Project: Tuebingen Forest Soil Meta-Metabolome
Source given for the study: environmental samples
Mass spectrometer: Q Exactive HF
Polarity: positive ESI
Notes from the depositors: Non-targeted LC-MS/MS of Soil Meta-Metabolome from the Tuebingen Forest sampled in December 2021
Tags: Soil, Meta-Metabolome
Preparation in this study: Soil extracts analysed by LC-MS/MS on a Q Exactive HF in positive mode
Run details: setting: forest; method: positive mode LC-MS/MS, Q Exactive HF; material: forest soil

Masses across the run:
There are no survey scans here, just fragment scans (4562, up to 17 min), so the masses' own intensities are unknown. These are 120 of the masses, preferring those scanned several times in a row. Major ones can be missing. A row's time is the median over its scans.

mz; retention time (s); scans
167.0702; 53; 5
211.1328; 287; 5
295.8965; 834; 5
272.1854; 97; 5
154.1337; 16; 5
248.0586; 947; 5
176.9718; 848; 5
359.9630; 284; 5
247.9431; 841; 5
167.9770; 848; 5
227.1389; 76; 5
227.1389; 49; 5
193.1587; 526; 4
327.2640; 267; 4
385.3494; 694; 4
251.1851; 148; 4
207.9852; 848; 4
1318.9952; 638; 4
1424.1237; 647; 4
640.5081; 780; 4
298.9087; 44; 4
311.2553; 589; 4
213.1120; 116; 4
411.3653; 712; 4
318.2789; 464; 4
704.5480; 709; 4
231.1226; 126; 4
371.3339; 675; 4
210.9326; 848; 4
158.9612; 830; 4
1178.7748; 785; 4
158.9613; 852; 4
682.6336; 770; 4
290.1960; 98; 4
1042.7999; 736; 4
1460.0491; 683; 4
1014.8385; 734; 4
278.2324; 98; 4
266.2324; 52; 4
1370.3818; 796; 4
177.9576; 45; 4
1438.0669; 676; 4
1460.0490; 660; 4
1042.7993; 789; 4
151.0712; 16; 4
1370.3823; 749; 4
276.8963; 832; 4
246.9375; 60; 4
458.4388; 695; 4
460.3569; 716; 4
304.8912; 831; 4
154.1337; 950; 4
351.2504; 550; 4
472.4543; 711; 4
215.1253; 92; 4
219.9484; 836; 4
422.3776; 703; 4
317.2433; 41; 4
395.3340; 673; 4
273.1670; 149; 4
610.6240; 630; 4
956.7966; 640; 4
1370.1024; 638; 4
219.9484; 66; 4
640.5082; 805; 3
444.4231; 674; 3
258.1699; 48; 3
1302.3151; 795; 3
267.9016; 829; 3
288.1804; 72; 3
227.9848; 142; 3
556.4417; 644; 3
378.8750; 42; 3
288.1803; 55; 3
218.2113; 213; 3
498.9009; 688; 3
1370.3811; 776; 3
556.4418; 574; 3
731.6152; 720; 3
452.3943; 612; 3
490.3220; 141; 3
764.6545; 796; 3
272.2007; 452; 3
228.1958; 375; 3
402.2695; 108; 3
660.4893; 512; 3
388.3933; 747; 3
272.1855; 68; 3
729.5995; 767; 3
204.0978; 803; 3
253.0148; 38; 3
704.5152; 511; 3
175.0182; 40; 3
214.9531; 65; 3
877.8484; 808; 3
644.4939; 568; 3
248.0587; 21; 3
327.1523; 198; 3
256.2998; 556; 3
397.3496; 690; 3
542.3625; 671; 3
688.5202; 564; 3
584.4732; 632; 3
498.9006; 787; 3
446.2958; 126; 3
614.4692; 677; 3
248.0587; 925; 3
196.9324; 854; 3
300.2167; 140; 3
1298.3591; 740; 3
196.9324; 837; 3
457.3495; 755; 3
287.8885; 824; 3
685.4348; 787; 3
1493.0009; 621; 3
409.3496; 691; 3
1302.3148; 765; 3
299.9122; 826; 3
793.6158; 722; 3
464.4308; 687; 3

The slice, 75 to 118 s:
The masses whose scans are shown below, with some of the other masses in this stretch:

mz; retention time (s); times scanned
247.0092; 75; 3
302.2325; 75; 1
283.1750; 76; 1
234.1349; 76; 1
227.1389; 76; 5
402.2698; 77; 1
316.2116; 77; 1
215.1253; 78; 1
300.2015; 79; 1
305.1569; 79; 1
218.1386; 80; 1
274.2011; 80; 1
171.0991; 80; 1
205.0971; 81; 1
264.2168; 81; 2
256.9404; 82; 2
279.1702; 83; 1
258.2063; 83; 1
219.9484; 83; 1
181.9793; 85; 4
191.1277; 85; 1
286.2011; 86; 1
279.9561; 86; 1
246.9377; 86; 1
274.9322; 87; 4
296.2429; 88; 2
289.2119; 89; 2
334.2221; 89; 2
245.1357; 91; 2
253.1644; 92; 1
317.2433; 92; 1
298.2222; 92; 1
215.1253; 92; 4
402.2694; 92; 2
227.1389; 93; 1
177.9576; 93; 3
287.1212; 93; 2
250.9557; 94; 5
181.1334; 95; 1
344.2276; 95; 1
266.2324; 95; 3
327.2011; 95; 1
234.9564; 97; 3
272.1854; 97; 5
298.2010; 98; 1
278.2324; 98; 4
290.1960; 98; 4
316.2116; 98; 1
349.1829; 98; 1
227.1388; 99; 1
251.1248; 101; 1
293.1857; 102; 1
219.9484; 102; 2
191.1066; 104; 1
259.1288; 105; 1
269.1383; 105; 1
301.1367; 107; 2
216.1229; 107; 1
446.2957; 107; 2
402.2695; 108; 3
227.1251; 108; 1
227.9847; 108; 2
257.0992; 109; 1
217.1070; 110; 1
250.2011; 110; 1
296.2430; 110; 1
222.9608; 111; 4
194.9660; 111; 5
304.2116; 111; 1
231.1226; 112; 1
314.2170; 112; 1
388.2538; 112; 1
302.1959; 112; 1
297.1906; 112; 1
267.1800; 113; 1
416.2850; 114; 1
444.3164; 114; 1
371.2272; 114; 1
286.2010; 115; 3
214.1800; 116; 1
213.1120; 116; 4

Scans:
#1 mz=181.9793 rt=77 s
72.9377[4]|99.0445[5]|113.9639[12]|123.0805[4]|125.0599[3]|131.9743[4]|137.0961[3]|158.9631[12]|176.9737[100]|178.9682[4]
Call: Reads as inorganic or metal-containing ion. Estimated probability 0.80.

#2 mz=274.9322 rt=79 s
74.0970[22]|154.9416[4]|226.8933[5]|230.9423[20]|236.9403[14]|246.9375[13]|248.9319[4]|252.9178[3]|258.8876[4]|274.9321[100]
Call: Reads as inorganic or metal-containing ion. Estimated probability 0.80.

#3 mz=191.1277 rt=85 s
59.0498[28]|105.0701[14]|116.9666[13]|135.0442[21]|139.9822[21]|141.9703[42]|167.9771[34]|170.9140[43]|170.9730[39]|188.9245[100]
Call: Tentative composition C9H19O4+. Much of the strong signal is not assigned to this ion.

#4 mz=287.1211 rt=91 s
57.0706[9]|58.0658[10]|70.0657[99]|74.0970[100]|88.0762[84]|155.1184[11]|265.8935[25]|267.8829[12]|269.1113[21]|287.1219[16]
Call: Formula only (level 4): C16H18N2OS, [M+H]+.
Annotated peaks:
  287.1219 C16H19N2OS+ (precursor)
  269.1113 C16H17N2S+ loss of H2O
  155.1184 C8H15N2O+
  88.0762 C4H10NO+
  74.0970 C4H12N+
  70.0657 C4H8N+
  58.0658 C3H8N+
  57.0706 C4H9+

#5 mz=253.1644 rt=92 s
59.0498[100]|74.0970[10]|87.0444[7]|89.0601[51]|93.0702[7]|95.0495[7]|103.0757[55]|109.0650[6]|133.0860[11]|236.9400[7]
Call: Likely 2,5,8,11,14-Pentaoxahexadecan-16-ol, COCCOCCOCCOCCOCCO (C11H24O6, [M+H]+). Estimated probability 0.85. Class: Organooxygen compounds.
Structure candidates for C11H24O6 [M+H]+, most likely first:
  0.85 2,5,8,11,14-Pentaoxahexadecan-16-ol, COCCOCCOCCOCCOCCO
  0.15 something else
Annotated peaks:
  133.0860 C6H13O3+
  109.0650 C7H9O+
  103.0757 C5H11O2+ (*CCOCCOC)
  95.0495 C6H7O+
  93.0702 C7H9+
  89.0601 C4H9O2+
  87.0444 C4H7O2+
  59.0498 C3H7O+

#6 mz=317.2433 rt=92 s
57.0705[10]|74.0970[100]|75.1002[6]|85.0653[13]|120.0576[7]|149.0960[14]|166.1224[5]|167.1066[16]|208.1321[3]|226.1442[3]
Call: Tentative composition C16H33N2O4+. This ion alone may not settle the call. Estimated probability 0.84.
Annotated peaks:
  167.1066 C10H15O2+
  166.1224 C10H16NO+
  149.0960 C10H13O+
  85.0653 C5H9O+
  74.0970 C4H12N+
  57.0705 C4H9+

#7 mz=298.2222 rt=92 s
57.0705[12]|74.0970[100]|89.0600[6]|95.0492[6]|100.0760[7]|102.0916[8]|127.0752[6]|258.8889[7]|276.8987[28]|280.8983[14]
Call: Small ions: 95.0492 C6H7O+, 89.0600 C4H9O2+, 74.0970 C4H12N+, 57.0705 C4H9+.

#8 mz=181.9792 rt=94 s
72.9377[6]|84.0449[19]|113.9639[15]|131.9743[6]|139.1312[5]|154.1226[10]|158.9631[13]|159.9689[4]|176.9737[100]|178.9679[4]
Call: Reads as inorganic or metal-containing ion. Estimated probability 0.80.

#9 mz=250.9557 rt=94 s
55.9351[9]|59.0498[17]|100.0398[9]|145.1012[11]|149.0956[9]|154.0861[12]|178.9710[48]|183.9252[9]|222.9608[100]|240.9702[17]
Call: Reads as inorganic or metal-containing ion. A better scan would help confirm this. Estimated probability 0.78.

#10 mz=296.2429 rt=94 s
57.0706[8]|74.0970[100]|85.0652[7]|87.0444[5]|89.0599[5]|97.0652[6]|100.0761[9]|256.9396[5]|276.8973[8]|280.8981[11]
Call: Tentative composition C14H34NO5+. This ion alone may not settle the call. Estimated probability 0.73.
Annotated peaks:
  100.0761 C5H10NO+
  97.0652 C6H9O+
  89.0599 C4H9O2+
  87.0444 C4H7O2+
  85.0652 C5H9O+
  74.0970 C4H12N+
  57.0706 C4H9+

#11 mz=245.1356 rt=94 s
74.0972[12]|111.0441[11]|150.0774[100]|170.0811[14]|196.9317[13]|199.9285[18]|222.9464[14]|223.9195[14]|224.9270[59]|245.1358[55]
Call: Tentative composition C10H22NaO5+. This ion alone may not settle the call. Much of the strong signal is not assigned to this ion.

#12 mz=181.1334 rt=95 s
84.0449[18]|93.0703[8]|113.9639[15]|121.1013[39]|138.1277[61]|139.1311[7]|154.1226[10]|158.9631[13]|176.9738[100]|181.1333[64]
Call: Likely formula C10H16N2O ([M+H]+, ion C10H17N2O+). Estimated probability 0.74.
Annotated peaks:
  181.1333 C10H17N2O+ (precursor)
  154.1226 C9H16NO+ loss of HCN
  138.1277 C9H16N+ loss of HNCO
  121.1013 C9H13+ loss of CH4N2O
  93.0703 C7H9+ loss of C3H8N2O
  84.0449 C4H6NO+ loss of C6H11N

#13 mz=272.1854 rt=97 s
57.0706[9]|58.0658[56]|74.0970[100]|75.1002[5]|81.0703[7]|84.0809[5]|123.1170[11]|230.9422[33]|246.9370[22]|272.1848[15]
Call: The ion is C14H26NO4+. Estimated probability 1.00.
Annotated peaks:
  272.1848 C14H26NO4+ (precursor)
  123.1170 C9H15+
  84.0809 C5H10N+
  81.0703 C6H9+
  74.0970 C4H12N+
  58.0658 C3H8N+
  57.0706 C4H9+

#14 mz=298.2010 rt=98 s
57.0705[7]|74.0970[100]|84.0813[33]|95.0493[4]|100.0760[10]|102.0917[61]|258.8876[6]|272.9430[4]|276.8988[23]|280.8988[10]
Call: The ion is C16H28NO4+. Estimated probability 0.99.
Annotated peaks:
  95.0493 C6H7O+
  57.0705 C4H9+

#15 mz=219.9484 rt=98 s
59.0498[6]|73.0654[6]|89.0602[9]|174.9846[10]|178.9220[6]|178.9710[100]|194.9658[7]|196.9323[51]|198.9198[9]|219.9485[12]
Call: Unknown.

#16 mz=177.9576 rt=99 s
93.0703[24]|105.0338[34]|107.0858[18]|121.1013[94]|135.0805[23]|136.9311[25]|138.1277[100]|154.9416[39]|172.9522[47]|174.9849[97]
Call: No confident match or formula.

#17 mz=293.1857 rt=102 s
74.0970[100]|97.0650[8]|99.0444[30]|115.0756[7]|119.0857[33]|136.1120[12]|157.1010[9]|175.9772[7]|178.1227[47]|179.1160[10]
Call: Likely formula C16H24N2O3 ([M+H]+, ion C16H25N2O3+). Estimated probability 0.87.
Annotated peaks:
  178.1227 C11H16NO+
  157.1010 C12H13+
  136.1120 C9H14N+
  119.0857 C9H11+
  115.0756 C6H11O2+
  99.0444 C5H7O2+
  97.0650 C6H9O+
  74.0970 C4H12N+

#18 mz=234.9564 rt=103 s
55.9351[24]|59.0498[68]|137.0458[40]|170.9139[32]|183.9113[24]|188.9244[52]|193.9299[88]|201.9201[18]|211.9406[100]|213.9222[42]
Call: Probably not a sample metabolite as such: iron adduct ion, FeC5H8N2O3Cl+. Estimated probability 0.69.

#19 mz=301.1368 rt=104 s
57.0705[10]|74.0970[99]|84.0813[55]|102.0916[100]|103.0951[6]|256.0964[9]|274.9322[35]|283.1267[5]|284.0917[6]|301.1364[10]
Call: Tentative composition C11H22N2NaO6+. This ion alone may not settle the call. Estimated probability 0.57.
Annotated peaks:
  301.1364 C11H22N2NaO6+ (precursor)
  283.1267 C11H20N2NaO5+ loss of H2O
  102.0916 C5H12NO+
  84.0813 C5H10N+
  74.0970 C4H12N+
  57.0705 C4H9+

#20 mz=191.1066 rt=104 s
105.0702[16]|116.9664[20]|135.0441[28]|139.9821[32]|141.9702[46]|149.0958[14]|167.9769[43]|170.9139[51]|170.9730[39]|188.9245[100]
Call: Tentative composition C12H15O2+. Much of the strong signal is not assigned to this ion.

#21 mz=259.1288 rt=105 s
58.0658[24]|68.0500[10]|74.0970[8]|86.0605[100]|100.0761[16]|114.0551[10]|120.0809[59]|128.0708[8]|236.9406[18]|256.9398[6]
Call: Tentative composition C11H19N2O5+. Estimated probability 0.63.
Annotated peaks:
  128.0708 C6H10NO2+
  120.0809 C8H10N+
  114.0551 C5H8NO2+
  100.0761 C5H10NO+
  86.0605 C4H8NO+
  74.0970 C4H12N+
  68.0500 C4H6N+
  58.0658 C3H8N+

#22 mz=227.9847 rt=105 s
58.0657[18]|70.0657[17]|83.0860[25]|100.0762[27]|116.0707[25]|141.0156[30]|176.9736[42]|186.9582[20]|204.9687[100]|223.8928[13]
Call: Unassigned.

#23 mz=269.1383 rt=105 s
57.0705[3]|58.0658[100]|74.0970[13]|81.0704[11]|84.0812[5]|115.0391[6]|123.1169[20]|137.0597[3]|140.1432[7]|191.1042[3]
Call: Tentative composition C14H21O5+. This ion alone may not settle the call. Much of the strong signal is not assigned to this ion.

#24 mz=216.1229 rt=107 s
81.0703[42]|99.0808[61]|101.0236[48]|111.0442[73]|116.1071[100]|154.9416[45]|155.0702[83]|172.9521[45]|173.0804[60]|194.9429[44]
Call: Likely formula C10H17NO4 ([M+H]+, ion C10H18NO4+). Estimated probability 0.80.
Annotated peaks:
  173.0804 C8H13O4+ loss of C2H5N
  155.0702 C8H11O3+ loss of C2H7NO
  116.1071 C6H14NO+
  111.0442 C6H7O2+
  101.0236 C4H5O3+
  99.0808 C6H11O+
  81.0703 C6H9+

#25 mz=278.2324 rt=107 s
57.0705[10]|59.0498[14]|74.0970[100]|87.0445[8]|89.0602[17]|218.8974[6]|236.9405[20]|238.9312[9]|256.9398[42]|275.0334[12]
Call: Tentative composition C14H32NO4+. Estimated probability 0.76.
Annotated peaks:
  87.0445 C4H7O2+
  59.0498 C3H7O+
  57.0705 C4H9+

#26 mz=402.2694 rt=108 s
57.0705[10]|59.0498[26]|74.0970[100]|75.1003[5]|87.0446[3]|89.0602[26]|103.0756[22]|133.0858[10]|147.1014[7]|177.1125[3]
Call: The ion is C17H40NO9+. Estimated probability 0.97. Class: Organooxygen compounds.
Annotated peaks:
  147.1014 C7H15O3+
  133.0858 C6H13O3+
  103.0756 C5H11O2+
  89.0602 C4H9O2+
  59.0498 C3H7O+
  57.0705 C4H9+

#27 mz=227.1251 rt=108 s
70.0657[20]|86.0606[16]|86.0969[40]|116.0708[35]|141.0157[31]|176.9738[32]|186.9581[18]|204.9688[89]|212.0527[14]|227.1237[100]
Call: Unknown.

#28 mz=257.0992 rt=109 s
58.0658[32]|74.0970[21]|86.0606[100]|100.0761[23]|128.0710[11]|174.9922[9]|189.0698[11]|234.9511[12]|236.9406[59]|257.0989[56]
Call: Not annotated.

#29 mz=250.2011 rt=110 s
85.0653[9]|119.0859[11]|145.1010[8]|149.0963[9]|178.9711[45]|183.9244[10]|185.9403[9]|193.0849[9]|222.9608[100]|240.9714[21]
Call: No annotation.

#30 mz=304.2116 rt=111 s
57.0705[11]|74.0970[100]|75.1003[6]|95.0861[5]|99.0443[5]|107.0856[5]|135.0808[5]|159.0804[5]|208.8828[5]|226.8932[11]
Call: The ion is C15H30NO5+. Estimated probability 0.96.
Annotated peaks:
  159.0804 C11H11O+
  135.0808 C9H11O+
  107.0856 C8H11+
  99.0443 C5H7O2+
  95.0861 C7H11+
  57.0705 C4H9+

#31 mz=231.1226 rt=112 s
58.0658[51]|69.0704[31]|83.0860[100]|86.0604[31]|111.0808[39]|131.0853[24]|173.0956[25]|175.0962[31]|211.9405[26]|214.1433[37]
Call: Neutral losses: C6H10O5 to 69.0704. Small ions: 111.0808 C7H11O+, 86.0604 C4H8NO+, 83.0860 C6H11+, 69.0704 C5H9+, 58.0658 C3H8N+.

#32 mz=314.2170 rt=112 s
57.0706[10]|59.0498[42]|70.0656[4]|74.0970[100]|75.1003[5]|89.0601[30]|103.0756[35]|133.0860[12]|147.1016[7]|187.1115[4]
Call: The ion is C13H32NO7+. Estimated probability 1.00.
Annotated peaks:
  147.1016 C7H15O3+
  133.0860 C6H13O3+
  103.0756 C5H11O2+
  89.0601 C4H9O2+
  59.0498 C3H7O+
  57.0706 C4H9+

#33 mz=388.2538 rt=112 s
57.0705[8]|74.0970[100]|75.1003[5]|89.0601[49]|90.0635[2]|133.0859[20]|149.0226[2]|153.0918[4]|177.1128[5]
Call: The ion is C16H38NO9+. Estimated probability 0.91.
Annotated peaks:
  177.1128 C8H17O4+
  133.0859 C6H13O3+
  89.0601 C4H9O2+
  57.0705 C4H9+

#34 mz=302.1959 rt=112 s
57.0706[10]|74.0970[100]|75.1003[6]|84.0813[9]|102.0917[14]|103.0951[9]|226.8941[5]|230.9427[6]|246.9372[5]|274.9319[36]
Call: Tentative composition C15H28NO5+. Estimated probability 0.63.
Annotated peaks:
  102.0917 C5H12NO+
  84.0813 C5H10N+
  74.0970 C4H12N+
  57.0706 C4H9+

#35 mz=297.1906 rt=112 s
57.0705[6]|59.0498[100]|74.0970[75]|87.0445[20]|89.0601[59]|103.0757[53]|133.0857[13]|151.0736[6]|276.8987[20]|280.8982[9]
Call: Tentatively hexaethylene glycol monomethyl ether, COCCOCCOCCOCCOCCOCCO (C13H28O7, [M+H]+). Estimated probability 0.63.
Structure candidates for C13H28O7 [M+H]+, most likely first:
  0.63 hexaethylene glycol monomethyl ether, COCCOCCOCCOCCOCCOCCO
  0.37 something else
Annotated peaks:
  133.0857 C6H13O3+
  103.0757 C5H11O2+
  89.0601 C4H9O2+
  87.0445 C4H7O2+
  59.0498 C3H7O+
  57.0705 C4H9+

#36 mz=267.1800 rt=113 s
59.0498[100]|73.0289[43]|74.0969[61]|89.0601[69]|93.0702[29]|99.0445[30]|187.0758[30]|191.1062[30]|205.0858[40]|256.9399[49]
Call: Tentative composition C12H27O6+. Estimated probability 0.63.
Annotated peaks:
  99.0445 C5H7O2+
  93.0702 C7H9+
  89.0601 C4H9O2+
  73.0289 C3H5O2+
  59.0498 C3H7O+

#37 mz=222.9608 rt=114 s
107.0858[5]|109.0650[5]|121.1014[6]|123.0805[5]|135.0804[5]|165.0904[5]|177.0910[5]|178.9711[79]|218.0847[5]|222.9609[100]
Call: Neutral losses: CO2 to 178.9711.

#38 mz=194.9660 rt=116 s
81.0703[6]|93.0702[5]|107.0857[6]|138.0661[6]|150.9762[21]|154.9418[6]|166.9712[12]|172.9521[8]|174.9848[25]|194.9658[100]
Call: Neutral losses: CO to 166.9712, CO2 to 150.9762.

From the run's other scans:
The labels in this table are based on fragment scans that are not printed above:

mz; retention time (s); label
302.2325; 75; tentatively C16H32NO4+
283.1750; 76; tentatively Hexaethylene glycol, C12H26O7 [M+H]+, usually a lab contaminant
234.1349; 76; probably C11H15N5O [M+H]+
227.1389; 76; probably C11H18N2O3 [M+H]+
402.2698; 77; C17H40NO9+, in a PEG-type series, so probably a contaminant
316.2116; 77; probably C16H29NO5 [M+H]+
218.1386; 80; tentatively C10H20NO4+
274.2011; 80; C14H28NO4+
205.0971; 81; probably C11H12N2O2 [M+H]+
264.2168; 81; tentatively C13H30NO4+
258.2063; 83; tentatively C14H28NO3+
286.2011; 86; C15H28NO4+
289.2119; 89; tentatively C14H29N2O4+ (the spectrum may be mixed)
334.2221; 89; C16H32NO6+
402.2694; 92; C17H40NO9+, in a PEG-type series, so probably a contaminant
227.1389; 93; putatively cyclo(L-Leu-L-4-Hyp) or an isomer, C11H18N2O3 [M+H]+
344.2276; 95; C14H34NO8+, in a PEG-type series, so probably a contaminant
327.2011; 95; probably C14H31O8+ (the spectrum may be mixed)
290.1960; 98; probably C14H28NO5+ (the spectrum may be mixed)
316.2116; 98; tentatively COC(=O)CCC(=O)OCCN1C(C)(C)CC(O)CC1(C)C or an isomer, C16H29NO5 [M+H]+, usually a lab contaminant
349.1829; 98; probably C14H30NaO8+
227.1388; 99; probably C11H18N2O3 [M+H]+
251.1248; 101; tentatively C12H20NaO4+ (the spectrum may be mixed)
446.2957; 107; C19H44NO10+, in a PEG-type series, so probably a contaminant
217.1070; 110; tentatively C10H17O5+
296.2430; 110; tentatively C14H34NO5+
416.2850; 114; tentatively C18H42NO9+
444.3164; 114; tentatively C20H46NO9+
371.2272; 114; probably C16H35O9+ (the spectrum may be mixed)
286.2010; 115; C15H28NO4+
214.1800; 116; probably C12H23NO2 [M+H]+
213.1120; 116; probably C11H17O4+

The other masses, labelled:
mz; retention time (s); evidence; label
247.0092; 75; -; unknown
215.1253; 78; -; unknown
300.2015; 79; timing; probably [M+NH4]+ of the molecule that gives 283.1750 (tentatively Hexaethylene glycol), usually a lab contaminant
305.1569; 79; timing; probably [M+Na]+ of the molecule that gives 283.1750 (tentatively Hexaethylene glycol), usually a lab contaminant
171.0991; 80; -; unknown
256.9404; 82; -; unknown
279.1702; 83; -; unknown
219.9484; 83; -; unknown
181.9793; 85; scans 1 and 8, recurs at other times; probably an inorganic or metal-containing ion (perhaps background, or a peak's tail)
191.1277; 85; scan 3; tentatively C9H19O4+ (the spectrum may be mixed)
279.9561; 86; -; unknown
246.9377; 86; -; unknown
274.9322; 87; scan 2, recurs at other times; probably an inorganic or metal-containing ion (perhaps background, or a peak's tail)
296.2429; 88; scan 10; tentatively C14H34NO5+
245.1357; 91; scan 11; tentatively C10H22NaO5+ (the spectrum may be mixed)
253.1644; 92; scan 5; likely 2,5,8,11,14-Pentaoxahexadecan-16-ol, C11H24O6 [M+H]+, usually a lab contaminant
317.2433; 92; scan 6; tentatively C16H33N2O4+
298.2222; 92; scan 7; unknown
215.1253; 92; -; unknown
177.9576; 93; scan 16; unknown
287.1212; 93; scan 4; probably C16H18N2OS [M+H]+
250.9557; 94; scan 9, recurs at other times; probably an inorganic or metal-containing ion (perhaps background, or a peak's tail)
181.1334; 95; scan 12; probably C10H16N2O [M+H]+
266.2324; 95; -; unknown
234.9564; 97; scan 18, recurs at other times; probably an iron adduct ion (perhaps background, or a peak's tail)
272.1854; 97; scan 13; C14H26NO4+
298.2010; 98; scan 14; C16H28NO4+
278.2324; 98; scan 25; tentatively C14H32NO4+
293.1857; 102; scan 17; probably C16H24N2O3 [M+H]+
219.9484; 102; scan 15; unknown
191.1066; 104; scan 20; tentatively C12H15O2+ (the spectrum may be mixed)
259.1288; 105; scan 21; tentatively C11H19N2O5+
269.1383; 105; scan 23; tentatively C14H21O5+ (the spectrum may be mixed)
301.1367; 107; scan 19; tentatively C11H22N2NaO6+
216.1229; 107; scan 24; probably C10H17NO4 [M+H]+
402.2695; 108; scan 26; C17H40NO9+, in a PEG-type series, so probably a contaminant
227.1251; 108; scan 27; unknown
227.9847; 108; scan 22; unknown
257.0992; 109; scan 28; unknown
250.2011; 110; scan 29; unknown
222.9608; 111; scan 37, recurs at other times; unknown (perhaps background, or a peak's tail)
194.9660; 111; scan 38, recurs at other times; unknown (perhaps background, or a peak's tail)
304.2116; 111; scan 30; C15H30NO5+
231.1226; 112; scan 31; unknown
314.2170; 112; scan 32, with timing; probably [M+NH4]+ of the molecule that gives 297.1906 (tentatively hexaethylene glycol monomethyl ether), usually a lab contaminant
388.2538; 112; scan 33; C16H38NO9+, in a PEG-type series, so probably a contaminant
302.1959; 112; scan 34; tentatively C15H28NO5+
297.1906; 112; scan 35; tentatively hexaethylene glycol monomethyl ether, C13H28O7 [M+H]+, usually a lab contaminant
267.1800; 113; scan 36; tentatively C12H27O6+

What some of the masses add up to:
- At 76 s, 3 masses probably come from one molecule, tentatively Hexaethylene glycol (C12H26O7), usually a lab contaminant: 283.1750 [M+H]+, 305.1569 [M+Na]+ and 300.2015 [M+NH4]+.
- At 112 s, 2 masses probably come from one molecule, tentatively hexaethylene glycol monomethyl ether (C13H28O7), usually a lab contaminant: 297.1906 [M+H]+ and 314.2170 [M+NH4]+.